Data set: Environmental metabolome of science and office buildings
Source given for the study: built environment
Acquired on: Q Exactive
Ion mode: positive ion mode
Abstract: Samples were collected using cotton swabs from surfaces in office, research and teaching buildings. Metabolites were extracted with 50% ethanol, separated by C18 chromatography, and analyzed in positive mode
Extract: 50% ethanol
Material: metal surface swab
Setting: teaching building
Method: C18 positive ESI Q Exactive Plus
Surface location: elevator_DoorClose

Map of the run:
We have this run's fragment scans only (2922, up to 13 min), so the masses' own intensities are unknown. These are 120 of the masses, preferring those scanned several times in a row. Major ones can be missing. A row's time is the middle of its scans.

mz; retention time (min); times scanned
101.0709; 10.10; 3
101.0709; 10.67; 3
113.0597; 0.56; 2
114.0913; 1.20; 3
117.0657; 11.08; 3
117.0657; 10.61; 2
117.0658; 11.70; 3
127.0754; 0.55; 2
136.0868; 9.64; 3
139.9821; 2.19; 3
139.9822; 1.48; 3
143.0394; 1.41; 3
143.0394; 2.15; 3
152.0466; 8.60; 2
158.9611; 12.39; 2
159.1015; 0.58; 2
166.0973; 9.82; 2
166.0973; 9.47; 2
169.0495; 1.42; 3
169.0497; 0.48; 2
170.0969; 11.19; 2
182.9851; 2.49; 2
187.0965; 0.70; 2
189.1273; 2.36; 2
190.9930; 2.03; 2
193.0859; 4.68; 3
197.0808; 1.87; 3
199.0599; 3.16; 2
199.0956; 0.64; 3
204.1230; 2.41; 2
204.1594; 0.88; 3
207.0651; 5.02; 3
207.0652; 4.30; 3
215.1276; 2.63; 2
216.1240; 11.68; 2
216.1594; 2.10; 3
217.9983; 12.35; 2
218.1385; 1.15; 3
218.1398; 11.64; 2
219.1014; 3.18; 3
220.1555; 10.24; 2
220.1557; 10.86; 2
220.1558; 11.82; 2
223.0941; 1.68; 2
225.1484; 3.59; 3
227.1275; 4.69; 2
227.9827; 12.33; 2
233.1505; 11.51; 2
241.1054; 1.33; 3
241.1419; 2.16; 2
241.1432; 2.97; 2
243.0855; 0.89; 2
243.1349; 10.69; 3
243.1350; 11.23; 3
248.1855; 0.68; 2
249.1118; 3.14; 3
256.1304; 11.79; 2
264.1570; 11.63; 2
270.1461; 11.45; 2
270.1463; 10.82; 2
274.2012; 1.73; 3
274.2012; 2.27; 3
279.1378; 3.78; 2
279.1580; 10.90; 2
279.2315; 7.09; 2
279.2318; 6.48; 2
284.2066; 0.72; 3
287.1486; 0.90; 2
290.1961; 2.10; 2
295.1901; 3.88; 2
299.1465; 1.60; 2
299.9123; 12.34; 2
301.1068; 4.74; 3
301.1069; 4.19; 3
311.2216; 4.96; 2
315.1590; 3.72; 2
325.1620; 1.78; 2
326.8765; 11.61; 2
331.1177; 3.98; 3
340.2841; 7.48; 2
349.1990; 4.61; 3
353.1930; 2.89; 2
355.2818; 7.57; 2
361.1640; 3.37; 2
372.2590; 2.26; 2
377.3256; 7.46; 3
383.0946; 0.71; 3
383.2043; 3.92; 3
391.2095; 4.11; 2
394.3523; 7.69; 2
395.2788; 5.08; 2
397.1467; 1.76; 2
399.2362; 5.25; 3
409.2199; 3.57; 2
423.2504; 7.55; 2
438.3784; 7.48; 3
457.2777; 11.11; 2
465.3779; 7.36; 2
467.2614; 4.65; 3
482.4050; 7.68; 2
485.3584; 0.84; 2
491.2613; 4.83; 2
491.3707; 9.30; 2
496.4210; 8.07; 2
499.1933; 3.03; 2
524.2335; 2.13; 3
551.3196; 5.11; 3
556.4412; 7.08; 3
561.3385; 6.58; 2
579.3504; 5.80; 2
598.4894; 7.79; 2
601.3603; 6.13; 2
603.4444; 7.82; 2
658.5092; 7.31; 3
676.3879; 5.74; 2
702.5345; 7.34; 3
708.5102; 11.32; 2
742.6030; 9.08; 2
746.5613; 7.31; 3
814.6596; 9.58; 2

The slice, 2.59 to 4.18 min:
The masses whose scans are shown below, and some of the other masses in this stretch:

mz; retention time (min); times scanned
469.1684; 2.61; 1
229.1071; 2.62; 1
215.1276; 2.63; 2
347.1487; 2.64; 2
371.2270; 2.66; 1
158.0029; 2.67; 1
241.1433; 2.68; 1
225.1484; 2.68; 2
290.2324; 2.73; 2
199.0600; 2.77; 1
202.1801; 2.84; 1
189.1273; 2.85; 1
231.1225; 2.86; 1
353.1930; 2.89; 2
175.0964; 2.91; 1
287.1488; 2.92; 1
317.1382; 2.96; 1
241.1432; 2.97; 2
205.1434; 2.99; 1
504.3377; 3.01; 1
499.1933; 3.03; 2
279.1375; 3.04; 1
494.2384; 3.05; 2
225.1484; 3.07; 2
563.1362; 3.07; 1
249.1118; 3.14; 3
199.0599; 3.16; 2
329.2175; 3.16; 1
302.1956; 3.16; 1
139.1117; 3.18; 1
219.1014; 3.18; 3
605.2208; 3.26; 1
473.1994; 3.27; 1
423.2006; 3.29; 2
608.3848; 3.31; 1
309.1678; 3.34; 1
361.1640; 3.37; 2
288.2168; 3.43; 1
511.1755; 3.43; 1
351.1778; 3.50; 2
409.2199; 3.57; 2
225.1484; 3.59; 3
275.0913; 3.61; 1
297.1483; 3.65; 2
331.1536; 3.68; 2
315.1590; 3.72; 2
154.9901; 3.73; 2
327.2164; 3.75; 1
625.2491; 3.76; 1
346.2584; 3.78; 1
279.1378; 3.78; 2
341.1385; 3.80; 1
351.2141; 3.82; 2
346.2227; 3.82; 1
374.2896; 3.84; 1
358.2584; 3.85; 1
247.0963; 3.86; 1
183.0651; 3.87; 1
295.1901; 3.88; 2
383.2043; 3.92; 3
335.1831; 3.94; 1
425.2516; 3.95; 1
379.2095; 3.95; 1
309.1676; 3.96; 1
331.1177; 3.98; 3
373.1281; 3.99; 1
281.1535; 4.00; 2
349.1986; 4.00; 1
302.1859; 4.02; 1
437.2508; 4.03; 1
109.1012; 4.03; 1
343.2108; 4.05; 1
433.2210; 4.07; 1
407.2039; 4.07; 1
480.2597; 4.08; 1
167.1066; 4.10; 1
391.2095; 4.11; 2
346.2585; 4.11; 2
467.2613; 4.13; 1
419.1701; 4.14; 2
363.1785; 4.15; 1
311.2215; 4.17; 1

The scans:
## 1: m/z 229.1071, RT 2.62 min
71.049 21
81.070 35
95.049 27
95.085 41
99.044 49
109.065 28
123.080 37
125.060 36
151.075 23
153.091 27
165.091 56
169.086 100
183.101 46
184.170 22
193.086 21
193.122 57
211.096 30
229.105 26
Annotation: The ion is C11H17O5+. Confidence 1.00.
Fragment ions:
71.049 = C4H7O+
81.070 = C6H9+
95.049 = C6H7O+
95.085 = C7H11+
99.044 = C5H7O2+
109.065 = C7H9O+
123.080 = C8H11O+
125.060 = C7H9O2+
151.075 = C9H11O2+ (C2H6O3 lost)
153.091 = C9H13O2+ (C2H4O3 lost)
165.091 = C10H13O2+ (CH2O2 + H2O lost)
169.086 = C9H13O3+ (C2H4O2 lost)
183.101 = C10H15O3+ (CH2O2 lost)
193.086 = C11H13O3+ (2 H2O lost)
211.096 = C11H15O4+ (H2O lost)
229.105 = C11H17O5+ precursor

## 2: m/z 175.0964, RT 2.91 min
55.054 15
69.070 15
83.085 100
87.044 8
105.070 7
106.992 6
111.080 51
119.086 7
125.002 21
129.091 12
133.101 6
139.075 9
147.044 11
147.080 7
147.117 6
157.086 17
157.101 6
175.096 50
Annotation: C8H14O4, [M+H]+: Suberic acid or an isomer (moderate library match). O=C(O)CCCCCCC(=O)O Shorthand FA 8:1;O2.
Fragment ions:
55.054 = C4H7+
69.070 = C5H9+
83.085 = C6H11+ (C2H4O4 lost)
111.080 = C7H11O+ (CH2O2 + H2O lost)
129.091 = C7H13O2+ (CH2O2 lost)
139.075 = C8H11O2+ (2 H2O lost)
157.086 = C8H13O3+ (H2O lost)
175.096 = C8H15O4+ precursor

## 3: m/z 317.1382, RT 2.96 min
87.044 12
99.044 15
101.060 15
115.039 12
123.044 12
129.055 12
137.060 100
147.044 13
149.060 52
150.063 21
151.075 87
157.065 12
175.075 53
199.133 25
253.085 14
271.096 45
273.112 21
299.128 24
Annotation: Ion formula probably C18H21O5+. Confidence 0.82.
Fragment ions:
87.044 = C4H7O2+
99.044 = C5H7O2+
101.060 = C5H9O2+
115.039 = C5H7O3+
123.044 = C7H7O2+
129.055 = C6H9O3+
137.060 = C8H9O2+
147.044 = C9H7O2+
149.060 = C9H9O2+
151.075 = C9H11O2+
157.065 = C11H9O+
175.075 = C11H11O2+
253.085 = C16H13O3+
271.096 = C16H15O4+ (C2H6O lost)
273.112 = C16H17O4+ (C2H4O lost)
299.128 = C18H19O4+ (H2O lost)

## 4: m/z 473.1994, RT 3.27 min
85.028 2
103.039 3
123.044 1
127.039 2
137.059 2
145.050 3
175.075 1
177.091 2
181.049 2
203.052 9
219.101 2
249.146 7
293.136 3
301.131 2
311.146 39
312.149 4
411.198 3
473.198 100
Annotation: C20H34NaO11+; most likely C20H34O11 as [M+Na]+. No structure assigned. Confidence 0.95.
Fragment ions:
85.028 = C4H5O2+
103.039 = C4H7O3+
127.039 = C6H7O3+
137.059 = C8H9O2+
145.050 = C6H9O4+
177.091 = C11H13O2+
181.049 = C9H9O4+
203.052 = C6H12NaO6+
249.146 = C13H22NaO3+
293.136 = C14H22NaO5+
311.146 = C14H24NaO6+
411.198 = C19H32NaO8+ (CH2O3 lost)
473.198 = C20H34NaO11+ precursor
Ranked candidates for C20H34O11 [M+Na]+:
CC(CC=CCC(C)C(CC(=O)O)OC1OC(CO)C(O)C(O)C1O)C(O)CC(=O)O, p=10%
none of these, p=90%

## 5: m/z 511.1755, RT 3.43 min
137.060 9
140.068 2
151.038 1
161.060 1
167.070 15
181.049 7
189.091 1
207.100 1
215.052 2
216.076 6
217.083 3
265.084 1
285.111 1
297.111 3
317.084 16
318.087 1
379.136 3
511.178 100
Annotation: C22H32NaO12+; most likely C22H32O12 as [M+Na]+. No structure assigned. Confidence 0.90. Likely class: Organooxygen compounds.
Fragment ions:
137.060 = C8H9O2+
151.038 = C8H7O3+
161.060 = C10H9O2+
167.070 = C9H11O3+
181.049 = C9H9O4+
189.091 = C12H13O2+
207.100 = C12H15O3+
215.052 = C7H12NaO6+
216.076 = C11H13NaO3+•
217.083 = C11H14NaO3+
317.084 = C11H18NaO9+
379.136 = C17H24NaO8+
511.178 = C22H32NaO12+ precursor
Ranked candidates for C22H32O12 [M+Na]+:
C=CCc1cc(OC)c(OC2OC(COC3OCC(O)(CO)C3O)C(O)C(O)C2O)c(OC)c1 (in silico), p=6%
CC=Cc1cc(OC)c(OC2OC(COC3OCC(O)C(O)C3O)C(O)C(O)C2O)c(OC)c1, p=4%
none of these, p=90%

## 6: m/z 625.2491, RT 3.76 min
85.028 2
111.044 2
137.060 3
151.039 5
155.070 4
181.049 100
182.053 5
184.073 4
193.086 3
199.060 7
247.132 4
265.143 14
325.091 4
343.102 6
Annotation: Tentatively COc1cc(C(=O)OCC2OC(OC3CC4(C)COC(C)(C3)C4(O)C=CC(C)=CC(=O)O)C(O)C(O)C2O)cc(OC)c1O or a related isomer (C30H40O14, [M+H]+). Confidence 0.64.
Fragment ions:
151.039 = C8H7O3+
181.049 = C9H9O4+
199.060 = C9H11O5+
265.143 = C15H21O4+
343.102 = C15H19O9+

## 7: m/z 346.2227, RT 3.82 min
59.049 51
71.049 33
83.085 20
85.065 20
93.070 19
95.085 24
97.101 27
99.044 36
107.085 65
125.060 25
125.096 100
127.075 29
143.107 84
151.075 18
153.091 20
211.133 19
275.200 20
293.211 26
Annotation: C17H32NO6+; most likely C17H28O6 as [M+NH4]+. No structure assigned. Confidence 0.84.
Fragment ions:
59.049 = C3H7O+
71.049 = C4H7O+
83.085 = C6H11+
85.065 = C5H9O+
93.070 = C7H9+
95.085 = C7H11+
97.101 = C7H13+
99.044 = C5H7O2+
107.085 = C8H11+
125.060 = C7H9O2+
125.096 = C8H13O+
127.075 = C7H11O2+
143.107 = C8H15O2+
151.075 = C9H11O2+
153.091 = C9H13O2+
211.133 = C12H19O3+

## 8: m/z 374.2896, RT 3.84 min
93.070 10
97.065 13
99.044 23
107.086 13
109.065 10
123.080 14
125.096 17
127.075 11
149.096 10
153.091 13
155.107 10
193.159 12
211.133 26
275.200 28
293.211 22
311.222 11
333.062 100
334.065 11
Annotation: C20H40NO5+; most likely C20H36O5 as [M+NH4]+. No structure assigned. This scan alone may not settle the call. Confidence 0.81.
Fragment ions:
93.070 = C7H9+
97.065 = C6H9O+
99.044 = C5H7O2+
107.086 = C8H11+
109.065 = C7H9O+
123.080 = C8H11O+
125.096 = C8H13O+
127.075 = C7H11O2+
149.096 = C10H13O+
153.091 = C9H13O2+
155.107 = C9H15O2+
193.159 = C13H21O+
275.200 = C18H27O2+
293.211 = C18H29O3+
311.222 = C18H31O4+

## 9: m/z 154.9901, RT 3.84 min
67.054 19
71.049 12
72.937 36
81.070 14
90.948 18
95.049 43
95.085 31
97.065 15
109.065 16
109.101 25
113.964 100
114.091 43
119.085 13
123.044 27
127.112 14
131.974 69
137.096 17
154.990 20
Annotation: Reads as iron adduct ion (FeC4H7N2O+). This scan alone may not settle the call. Confidence 0.87.

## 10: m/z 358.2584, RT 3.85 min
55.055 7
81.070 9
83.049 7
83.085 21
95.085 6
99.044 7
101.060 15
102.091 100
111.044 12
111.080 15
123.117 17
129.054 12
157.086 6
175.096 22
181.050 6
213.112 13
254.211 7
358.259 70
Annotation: Ion formula probably C19H36NO5+. Confidence 0.81.
Fragment ions:
55.055 = C4H7+
81.070 = C6H9+
83.049 = C5H7O+
83.085 = C6H11+
95.085 = C7H11+
99.044 = C5H7O2+
101.060 = C5H9O2+
102.091 = C5H12NO+
111.044 = C6H7O2+
111.080 = C7H11O+
123.117 = C9H15+
129.054 = C6H9O3+
157.086 = C8H13O3+
175.096 = C8H15O4+
181.050 = C9H9O4+
213.112 = C11H17O4+
254.211 = C15H28NO2+
358.259 = C19H36NO5+ precursor

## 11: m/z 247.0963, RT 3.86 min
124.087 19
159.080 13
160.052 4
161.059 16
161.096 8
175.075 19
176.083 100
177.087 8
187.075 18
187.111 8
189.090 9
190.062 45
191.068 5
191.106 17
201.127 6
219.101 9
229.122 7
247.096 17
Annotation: The ion is C14H15O4+. Confidence 0.99.
Fragment ions:
159.080 = C11H11O+ (C3H4O3 lost)
161.059 = C10H9O2+ (C4H6O2 lost)
161.096 = C11H13O+ (C3H2O3 lost)
175.075 = C11H11O2+ (C3H4O2 lost)
176.083 = C11H12O2+•
187.075 = C12H11O2+ (C2H4O2 lost)
189.090 = C12H13O2+ (C2H2O2 lost)
190.062 = C11H10O3+•
191.106 = C12H15O2+ (C2O2 lost)
219.101 = C13H15O3+ (CO lost)
247.096 = C14H15O4+ precursor

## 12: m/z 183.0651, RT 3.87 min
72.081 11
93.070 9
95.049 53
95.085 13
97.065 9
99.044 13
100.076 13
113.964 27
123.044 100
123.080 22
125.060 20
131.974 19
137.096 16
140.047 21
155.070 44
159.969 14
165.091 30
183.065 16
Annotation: Tentatively Syringaldehyde, COc1cc(C=O)cc(OC)c1O or a related isomer (C9H10O4, [M+H]+). Confidence 0.56.
Fragment ions:
93.070 = C7H9+ (C2H2O4 lost)
95.049 = C6H7O+ (C3H4O3 lost)
95.085 = C7H11+ (C2O4 lost)
97.065 = C6H9O+ (C3H2O3 lost)
99.044 = C5H7O2+ (C4H4O2 lost)
123.044 = C7H7O2+ (C2H4O2 lost)
125.060 = C7H9O2+ (C2H2O2 lost)
140.047 = C7H8O3+•
155.070 = C8H11O3+ (CO lost)
183.065 = C9H11O4+ precursor
Ranked candidates for C9H10O4 [M+H]+:
Syringaldehyde, COc1cc(C=O)cc(OC)c1O, p=35%
methyl 3,9-dioxatricyclo[6.1.0.02,4]non-6-ene-4-carboxylate, COC(=O)C12CC=CC3OC3C1O2, p=6%
none of these, p=59%

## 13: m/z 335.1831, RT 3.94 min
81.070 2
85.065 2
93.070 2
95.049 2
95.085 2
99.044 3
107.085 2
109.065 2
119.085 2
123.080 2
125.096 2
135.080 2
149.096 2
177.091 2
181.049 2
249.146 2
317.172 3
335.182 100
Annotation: Ion formula probably C17H28NaO5+. Confidence 0.68.
Fragment ions:
81.070 = C6H9+
85.065 = C5H9O+
93.070 = C7H9+
95.049 = C6H7O+
95.085 = C7H11+
99.044 = C5H7O2+
107.085 = C8H11+
109.065 = C7H9O+
119.085 = C9H11+
123.080 = C8H11O+
125.096 = C8H13O+
135.080 = C9H11O+
149.096 = C10H13O+
177.091 = C11H13O2+
181.049 = C9H9O4+
249.146 = C13H22NaO3+ (C4H6O2 lost)
317.172 = C17H26NaO4+ (H2O lost)
335.182 = C17H28NaO5+ precursor
Ranked candidates for C17H28O5 [M+Na]+:
Arteether, CCOC1OC2OC3(C)CCC4C(C)CCC(C1C)C24OO3, p=35%
CC(=O)OC1C(C(C)CO)CCC2(C)OC2CCC2(C)OC12, p=5%
none of these, p=60%

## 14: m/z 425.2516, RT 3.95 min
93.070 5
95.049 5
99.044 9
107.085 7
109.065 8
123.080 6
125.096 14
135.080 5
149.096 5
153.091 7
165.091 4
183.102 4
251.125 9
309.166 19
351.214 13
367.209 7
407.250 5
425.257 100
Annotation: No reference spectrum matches. No confident formula. Small ions: 165.091 C10H13O2+, 153.091 C9H13O2+, 149.096 C10H13O+, 135.080 C9H11O+, 125.096 C8H13O+, 123.080 C8H11O+, 109.065 C7H9O+, 107.085 C8H11+, 99.044 C5H7O2+, 95.049 C6H7O+, 93.070 C7H9+.

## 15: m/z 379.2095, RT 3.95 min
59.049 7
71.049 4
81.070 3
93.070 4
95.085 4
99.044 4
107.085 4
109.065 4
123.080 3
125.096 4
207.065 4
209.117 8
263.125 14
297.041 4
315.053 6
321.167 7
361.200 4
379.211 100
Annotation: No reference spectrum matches. No confident formula. Mass differences fit H2O to 361.200. Small ions: 125.096 C8H13O+, 123.080 C8H11O+, 109.065 C7H9O+, 107.085 C8H11+, 99.044 C5H7O2+, 95.085 C7H11+, 93.070 C7H9+, 81.070 C6H9+, 71.049 C4H7O+, 59.049 C3H7O+.

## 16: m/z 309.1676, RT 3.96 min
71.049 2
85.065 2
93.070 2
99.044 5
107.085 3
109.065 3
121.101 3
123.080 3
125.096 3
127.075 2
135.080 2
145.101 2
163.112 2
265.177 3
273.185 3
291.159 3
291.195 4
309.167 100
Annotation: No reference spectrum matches. No confident formula. Mass differences fit CO2 to 265.177. Small ions: 163.112 C11H15O+, 145.101 C11H13+, 127.075 C7H11O2+, 125.096 C8H13O+, 123.080 C8H11O+, 121.101 C9H13+, 109.065 C7H9O+, 107.085 C8H11+, 99.044 C5H7O2+, 93.070 C7H9+, 85.065 C5H9O+, 71.049 C4H7O+.

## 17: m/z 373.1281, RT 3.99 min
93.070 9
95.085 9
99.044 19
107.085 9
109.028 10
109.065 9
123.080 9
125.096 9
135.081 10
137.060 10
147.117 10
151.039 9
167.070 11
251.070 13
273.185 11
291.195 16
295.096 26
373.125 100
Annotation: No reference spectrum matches. No confident formula. Small ions: 147.117 C11H15+, 137.060 C8H9O2+, 135.081 C9H11O+, 125.096 C8H13O+, 123.080 C8H11O+, 109.065 C7H9O+, 109.028 C6H5O2+, 107.085 C8H11+, 99.044 C5H7O2+, 95.085 C7H11+, 93.070 C7H9+.

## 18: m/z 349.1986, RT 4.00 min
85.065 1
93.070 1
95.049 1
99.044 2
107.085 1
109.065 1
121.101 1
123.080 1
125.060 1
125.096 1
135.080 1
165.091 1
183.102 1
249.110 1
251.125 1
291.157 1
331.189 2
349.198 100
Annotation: Ion formula probably C18H30NaO5+. This scan alone may not settle the call. Confidence 0.80.
Fragment ions:
85.065 = C5H9O+
93.070 = C7H9+
95.049 = C6H7O+
99.044 = C5H7O2+
107.085 = C8H11+
109.065 = C7H9O+
121.101 = C9H13+
123.080 = C8H11O+
125.060 = C7H9O2+
125.096 = C8H13O+
135.080 = C9H11O+
165.091 = C10H13O2+
183.102 = C10H15O3+
249.110 = C12H18NaO4+
251.125 = C12H20NaO4+ (C6H10O lost)
291.157 = C15H24NaO4+ (C3H6O lost)
349.198 = C18H30NaO5+ precursor

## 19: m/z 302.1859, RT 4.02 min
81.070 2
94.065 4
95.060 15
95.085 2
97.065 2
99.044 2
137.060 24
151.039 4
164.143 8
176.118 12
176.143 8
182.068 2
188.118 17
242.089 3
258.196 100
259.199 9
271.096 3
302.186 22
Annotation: C17H24N3O2+ fits the precursor's mass; [M+H]+ of C17H23N3O2. Structure not assigned.
Fragment ions:
95.060 = C5H7N2+
137.060 = C8H9O2+
164.143 = C11H18N+
176.118 = C10H14N3+
176.143 = C12H18N+
188.118 = C11H14N3+
258.196 = C16H24N3+ (CO2 lost)
302.186 = C17H24N3O2+ precursor

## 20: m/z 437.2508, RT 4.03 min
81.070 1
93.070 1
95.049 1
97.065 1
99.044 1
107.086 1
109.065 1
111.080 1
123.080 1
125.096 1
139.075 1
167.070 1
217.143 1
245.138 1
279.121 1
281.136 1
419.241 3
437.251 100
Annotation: C22H38NaO7+; most likely C22H38O7 as [M+Na]+. No structure assigned. Confidence 0.83.
Fragment ions:
81.070 = C6H9+
93.070 = C7H9+
95.049 = C6H7O+
97.065 = C6H9O+
99.044 = C5H7O2+
107.086 = C8H11+
109.065 = C7H9O+
111.080 = C7H11O+
123.080 = C8H11O+
125.096 = C8H13O+
139.075 = C8H11O2+
167.070 = C9H11O3+
217.143 = C11H21O4+
245.138 = C12H21O5+
279.121 = C13H20NaO5+
281.136 = C13H22NaO5+
419.241 = C22H36NaO6+ (H2O lost)
437.251 = C22H38NaO7+ precursor

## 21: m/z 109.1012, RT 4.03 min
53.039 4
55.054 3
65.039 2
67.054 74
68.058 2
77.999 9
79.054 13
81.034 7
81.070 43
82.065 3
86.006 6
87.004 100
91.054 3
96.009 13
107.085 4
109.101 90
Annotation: The ion is C8H13+. Possibly formed in the source. Confidence 1.00.
Fragment ions:
53.039 = C4H5+ (C4H8 lost)
67.054 = C5H7+ (C3H6 lost)
79.054 = C6H7+ (C2H6 lost)
81.070 = C6H9+ (C2H4 lost)
109.101 = C8H13+ precursor

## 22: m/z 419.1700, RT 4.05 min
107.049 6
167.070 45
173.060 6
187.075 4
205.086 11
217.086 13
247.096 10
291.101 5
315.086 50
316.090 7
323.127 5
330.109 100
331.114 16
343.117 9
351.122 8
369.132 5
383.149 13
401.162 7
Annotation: [M+H]+ of C22H26O8; probably syringaresinol, COc1cc(C2OCC3C(c4cc(OC)c(O)c(OC)c4)OCC23)cc(OC)c1O or a near isomer. Confidence 0.80.
Fragment ions:
107.049 = C7H7O+
167.070 = C9H11O3+
173.060 = C11H9O2+
187.075 = C12H11O2+
205.086 = C12H13O3+
217.086 = C13H13O3+
247.096 = C14H15O4+
291.101 = C19H15O3+
315.086 = C17H15O6+
323.127 = C20H19O4+
330.109 = C18H18O6+•
343.117 = C19H19O6+ (C3H8O2 lost)
351.122 = C21H19O5+
369.132 = C21H21O6+
383.149 = C22H23O6+ (2 H2O lost)
Ranked candidates for C22H26O8 [M+H]+:
syringaresinol, COc1cc(C2OCC3C(c4cc(OC)c(O)c(OC)c4)OCC23)cc(OC)c1O, p=34%
none of these, p=66%

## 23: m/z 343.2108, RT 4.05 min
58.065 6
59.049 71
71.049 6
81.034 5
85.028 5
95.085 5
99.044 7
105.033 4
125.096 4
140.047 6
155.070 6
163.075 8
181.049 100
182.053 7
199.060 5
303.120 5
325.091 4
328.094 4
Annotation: C18H31O6+; most likely C18H30O6 as [M+H]+. No structure assigned. This scan alone may not settle the call. Confidence 0.75.
Fragment ions:
59.049 = C3H7O+
71.049 = C4H7O+
81.034 = C5H5O+
85.028 = C4H5O2+
95.085 = C7H11+
99.044 = C5H7O2+
105.033 = C7H5O+
155.070 = C8H11O3+
163.075 = C10H11O2+
181.049 = C9H9O4+
199.060 = C9H11O5+

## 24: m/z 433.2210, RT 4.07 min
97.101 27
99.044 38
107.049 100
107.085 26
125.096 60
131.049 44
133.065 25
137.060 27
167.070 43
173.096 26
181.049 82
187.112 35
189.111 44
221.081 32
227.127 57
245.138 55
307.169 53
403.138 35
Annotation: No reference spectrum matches. Ranked ion formulas (unconfirmed): C24H33O7+, score 0.37. Small ions: 167.070 C9H11O3+, 137.060 C8H9O2+, 125.096 C8H13O+, 107.085 C8H11+, 107.049 C7H7O+, 99.044 C5H7O2+, 97.101 C7H13+.

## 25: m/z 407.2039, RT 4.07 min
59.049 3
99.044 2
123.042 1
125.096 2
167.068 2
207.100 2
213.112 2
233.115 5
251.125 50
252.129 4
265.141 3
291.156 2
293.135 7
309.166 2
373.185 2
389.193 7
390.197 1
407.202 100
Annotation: Ion formula probably C20H32NaO7+. This scan alone may not settle the call. Confidence 0.79.
Fragment ions:
59.049 = C3H7O+
167.068 = C7H12NaO3+
233.115 = C12H18NaO3+
251.125 = C12H20NaO4+
265.141 = C13H22NaO4+
291.156 = C15H24NaO4+
293.135 = C14H22NaO5+
389.193 = C20H30NaO6+ (H2O lost)
407.202 = C20H32NaO7+ precursor

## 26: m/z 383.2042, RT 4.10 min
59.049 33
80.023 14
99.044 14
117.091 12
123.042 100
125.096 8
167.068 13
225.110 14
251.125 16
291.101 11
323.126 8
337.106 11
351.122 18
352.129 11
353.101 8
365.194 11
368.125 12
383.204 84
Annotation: Ion formula probably C18H32NaO7+. This ion alone may not settle the call. Confidence 0.78.
Fragment ions:
59.049 = C3H7O+
99.044 = C5H7O2+
117.091 = C6H13O2+
123.042 = C5H8NaO2+
125.096 = C8H13O+
167.068 = C7H12NaO3+
225.110 = C10H18NaO4+
251.125 = C12H20NaO4+
365.194 = C18H30NaO6+ (H2O lost)
383.204 = C18H32NaO7+ precursor

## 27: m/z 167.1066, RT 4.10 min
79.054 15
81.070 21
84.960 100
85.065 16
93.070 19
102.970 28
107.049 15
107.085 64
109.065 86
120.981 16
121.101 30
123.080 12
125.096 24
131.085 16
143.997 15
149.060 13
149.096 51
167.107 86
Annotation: The ion is C10H15O2+. Confidence 1.00.
Fragment ions:
79.054 = C6H7+ (C4H8O2 lost)
81.070 = C6H9+ (C4H6O2 lost)
85.065 = C5H9O+ (C5H6O lost)
93.070 = C7H9+ (C3H6O2 lost)
107.049 = C7H7O+ (C3H8O lost)
107.085 = C8H11+ (C2H4O2 lost)
109.065 = C7H9O+ (C3H6O lost)
121.101 = C9H13+ (CH2O2 lost)
123.080 = C8H11O+ (C2H4O lost)
125.096 = C8H13O+ (C2H2O lost)
131.085 = C10H11+ (2 H2O lost)
149.096 = C10H13O+ (H2O lost)
167.107 = C10H15O2+ precursor

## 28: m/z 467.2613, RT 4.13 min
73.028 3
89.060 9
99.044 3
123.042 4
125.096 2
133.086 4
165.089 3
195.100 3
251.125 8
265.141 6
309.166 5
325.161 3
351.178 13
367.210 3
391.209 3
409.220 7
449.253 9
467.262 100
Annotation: C23H40NaO8+; most likely C23H40O8 as [M+Na]+. No structure assigned. Confidence 0.81.
Fragment ions:
73.028 = C3H5O2+
89.060 = C4H9O2+
99.044 = C5H7O2+
123.042 = C5H8NaO2+
125.096 = C8H13O+
133.086 = C6H13O3+
165.089 = C8H14NaO2+
195.100 = C9H16NaO3+
251.125 = C12H20NaO4+
265.141 = C13H22NaO4+
309.166 = C15H26NaO5+
325.161 = C15H26NaO6+
351.178 = C17H28NaO6+
367.210 = C18H32NaO6+
391.209 = C20H32NaO6+ (C3H8O2 lost)
409.220 = C20H34NaO7+ (C3H6O lost)
467.262 = C23H40NaO8+ precursor

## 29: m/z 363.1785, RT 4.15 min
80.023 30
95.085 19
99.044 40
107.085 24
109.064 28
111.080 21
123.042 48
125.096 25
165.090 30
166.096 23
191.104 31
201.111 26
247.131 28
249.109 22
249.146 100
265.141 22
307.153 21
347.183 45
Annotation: Ion formula probably C18H28NaO6+. This ion alone may not settle the call. Confidence 0.62.
Fragment ions:
95.085 = C7H11+
99.044 = C5H7O2+
107.085 = C8H11+
109.064 = C7H9O+
111.080 = C7H11O+
123.042 = C5H8NaO2+
125.096 = C8H13O+
165.090 = C10H13O2+
191.104 = C10H16NaO2+
201.111 = C10H17O4+
247.131 = C13H20NaO3+
249.109 = C12H18NaO4+
249.146 = C13H22NaO3+
265.141 = C13H22NaO4+ (C5H6O2 lost)

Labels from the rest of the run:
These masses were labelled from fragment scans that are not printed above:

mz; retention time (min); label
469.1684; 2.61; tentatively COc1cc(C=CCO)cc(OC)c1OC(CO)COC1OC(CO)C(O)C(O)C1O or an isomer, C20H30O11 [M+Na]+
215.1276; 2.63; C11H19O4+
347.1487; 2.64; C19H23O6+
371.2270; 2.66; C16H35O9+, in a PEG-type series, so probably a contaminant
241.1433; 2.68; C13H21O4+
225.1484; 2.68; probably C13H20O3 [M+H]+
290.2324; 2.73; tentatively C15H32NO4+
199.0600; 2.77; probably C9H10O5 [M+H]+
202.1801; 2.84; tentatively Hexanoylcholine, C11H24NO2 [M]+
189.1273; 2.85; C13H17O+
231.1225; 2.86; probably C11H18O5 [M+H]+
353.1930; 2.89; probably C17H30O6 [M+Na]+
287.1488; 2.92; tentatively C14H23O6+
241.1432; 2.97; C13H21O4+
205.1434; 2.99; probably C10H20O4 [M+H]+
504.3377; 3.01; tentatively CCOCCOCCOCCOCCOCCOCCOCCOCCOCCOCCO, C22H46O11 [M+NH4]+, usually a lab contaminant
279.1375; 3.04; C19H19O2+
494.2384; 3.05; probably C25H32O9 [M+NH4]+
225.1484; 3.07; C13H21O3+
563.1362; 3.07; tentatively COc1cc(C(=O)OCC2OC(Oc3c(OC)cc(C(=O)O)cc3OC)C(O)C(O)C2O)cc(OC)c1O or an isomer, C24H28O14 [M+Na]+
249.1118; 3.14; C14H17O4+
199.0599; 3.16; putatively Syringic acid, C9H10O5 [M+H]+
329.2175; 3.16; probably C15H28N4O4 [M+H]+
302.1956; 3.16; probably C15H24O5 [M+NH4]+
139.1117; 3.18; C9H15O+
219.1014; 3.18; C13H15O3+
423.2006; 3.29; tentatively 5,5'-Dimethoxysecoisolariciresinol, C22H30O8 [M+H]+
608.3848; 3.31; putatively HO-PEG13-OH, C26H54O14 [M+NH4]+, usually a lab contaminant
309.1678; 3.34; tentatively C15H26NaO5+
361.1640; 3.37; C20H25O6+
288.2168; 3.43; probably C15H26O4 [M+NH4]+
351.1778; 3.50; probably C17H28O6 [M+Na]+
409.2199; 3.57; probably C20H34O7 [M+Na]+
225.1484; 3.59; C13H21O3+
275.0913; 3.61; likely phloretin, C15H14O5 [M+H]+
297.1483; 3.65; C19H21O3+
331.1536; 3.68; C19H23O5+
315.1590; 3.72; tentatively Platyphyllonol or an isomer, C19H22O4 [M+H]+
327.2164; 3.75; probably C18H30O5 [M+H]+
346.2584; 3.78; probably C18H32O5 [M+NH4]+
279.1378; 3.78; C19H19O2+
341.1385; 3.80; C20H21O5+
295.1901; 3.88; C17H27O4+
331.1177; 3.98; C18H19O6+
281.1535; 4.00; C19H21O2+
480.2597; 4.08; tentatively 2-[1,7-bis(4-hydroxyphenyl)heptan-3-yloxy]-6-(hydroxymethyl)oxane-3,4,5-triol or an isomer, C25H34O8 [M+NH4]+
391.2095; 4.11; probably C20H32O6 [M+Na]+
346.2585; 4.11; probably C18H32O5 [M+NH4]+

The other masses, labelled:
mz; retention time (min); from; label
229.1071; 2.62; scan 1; C11H17O5+
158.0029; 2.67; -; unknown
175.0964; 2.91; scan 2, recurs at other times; tentatively Suberic acid or an isomer, C8H14O4 [M+H]+ (perhaps background, or a peak's tail)
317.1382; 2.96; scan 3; tentatively C18H21O5+
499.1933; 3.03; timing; probably [M+Na]+ of the molecule that gives 494.2384 (C25H32O9)
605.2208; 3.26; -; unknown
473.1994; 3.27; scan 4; probably C20H34O11 [M+Na]+
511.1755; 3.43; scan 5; probably C22H32O12 [M+Na]+
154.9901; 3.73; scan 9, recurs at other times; probably an iron adduct ion (perhaps background, or a peak's tail)
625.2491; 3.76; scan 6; tentatively COc1cc(C(=O)OCC2OC(OC3CC4(C)COC(C)(C3)C4(O)C=CC(C)=CC(=O)O)C(O)C(O)C2O)cc(OC)c1O or an isomer, C30H40O14 [M+H]+
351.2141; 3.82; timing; probably [M+Na]+ of the molecule that gives 346.2584 (C18H32O5)
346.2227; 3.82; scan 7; probably C17H28O6 [M+NH4]+
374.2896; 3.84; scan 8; probably C20H36O5 [M+NH4]+
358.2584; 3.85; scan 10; tentatively C19H36NO5+
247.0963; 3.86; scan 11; C14H15O4+
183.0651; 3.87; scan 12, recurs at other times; tentatively Syringaldehyde or an isomer, C9H10O4 [M+H]+ (perhaps background, or a peak's tail)
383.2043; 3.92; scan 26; tentatively C18H32NaO7+
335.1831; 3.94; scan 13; tentatively C17H28NaO5+
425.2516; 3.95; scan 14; unknown
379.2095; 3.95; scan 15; unknown
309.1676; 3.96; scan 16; unknown
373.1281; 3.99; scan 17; unknown
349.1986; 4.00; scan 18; tentatively C18H30NaO5+
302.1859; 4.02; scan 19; probably C17H23N3O2 [M+H]+
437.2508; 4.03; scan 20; probably C22H38O7 [M+Na]+
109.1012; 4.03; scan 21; C8H13+
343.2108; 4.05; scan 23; probably C18H30O6 [M+H]+
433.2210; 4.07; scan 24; unknown
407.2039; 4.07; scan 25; tentatively C20H32NaO7+
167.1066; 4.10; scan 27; C10H15O2+
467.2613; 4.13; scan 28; probably C23H40O8 [M+Na]+
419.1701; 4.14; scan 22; likely syringaresinol or an isomer, C22H26O8 [M+H]+
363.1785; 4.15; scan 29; tentatively C18H28NaO6+
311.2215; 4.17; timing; probably [M+H-H2O]+ of the molecule that gives 346.2585 (C18H32O5)

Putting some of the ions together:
- At 3.05 min, 2 masses probably come from one molecule, C25H32O9: 494.2384 [M+NH4]+ and 499.1933 [M+Na]+.
- At 3.78 min, 2 masses probably come from one molecule, C18H32O5: 346.2584 [M+NH4]+ and 351.2141 [M+Na]+.
- At 4.11 min, 2 masses probably come from one molecule, C18H32O5: 346.2585 [M+NH4]+ and 311.2215 [M+H-H2O]+.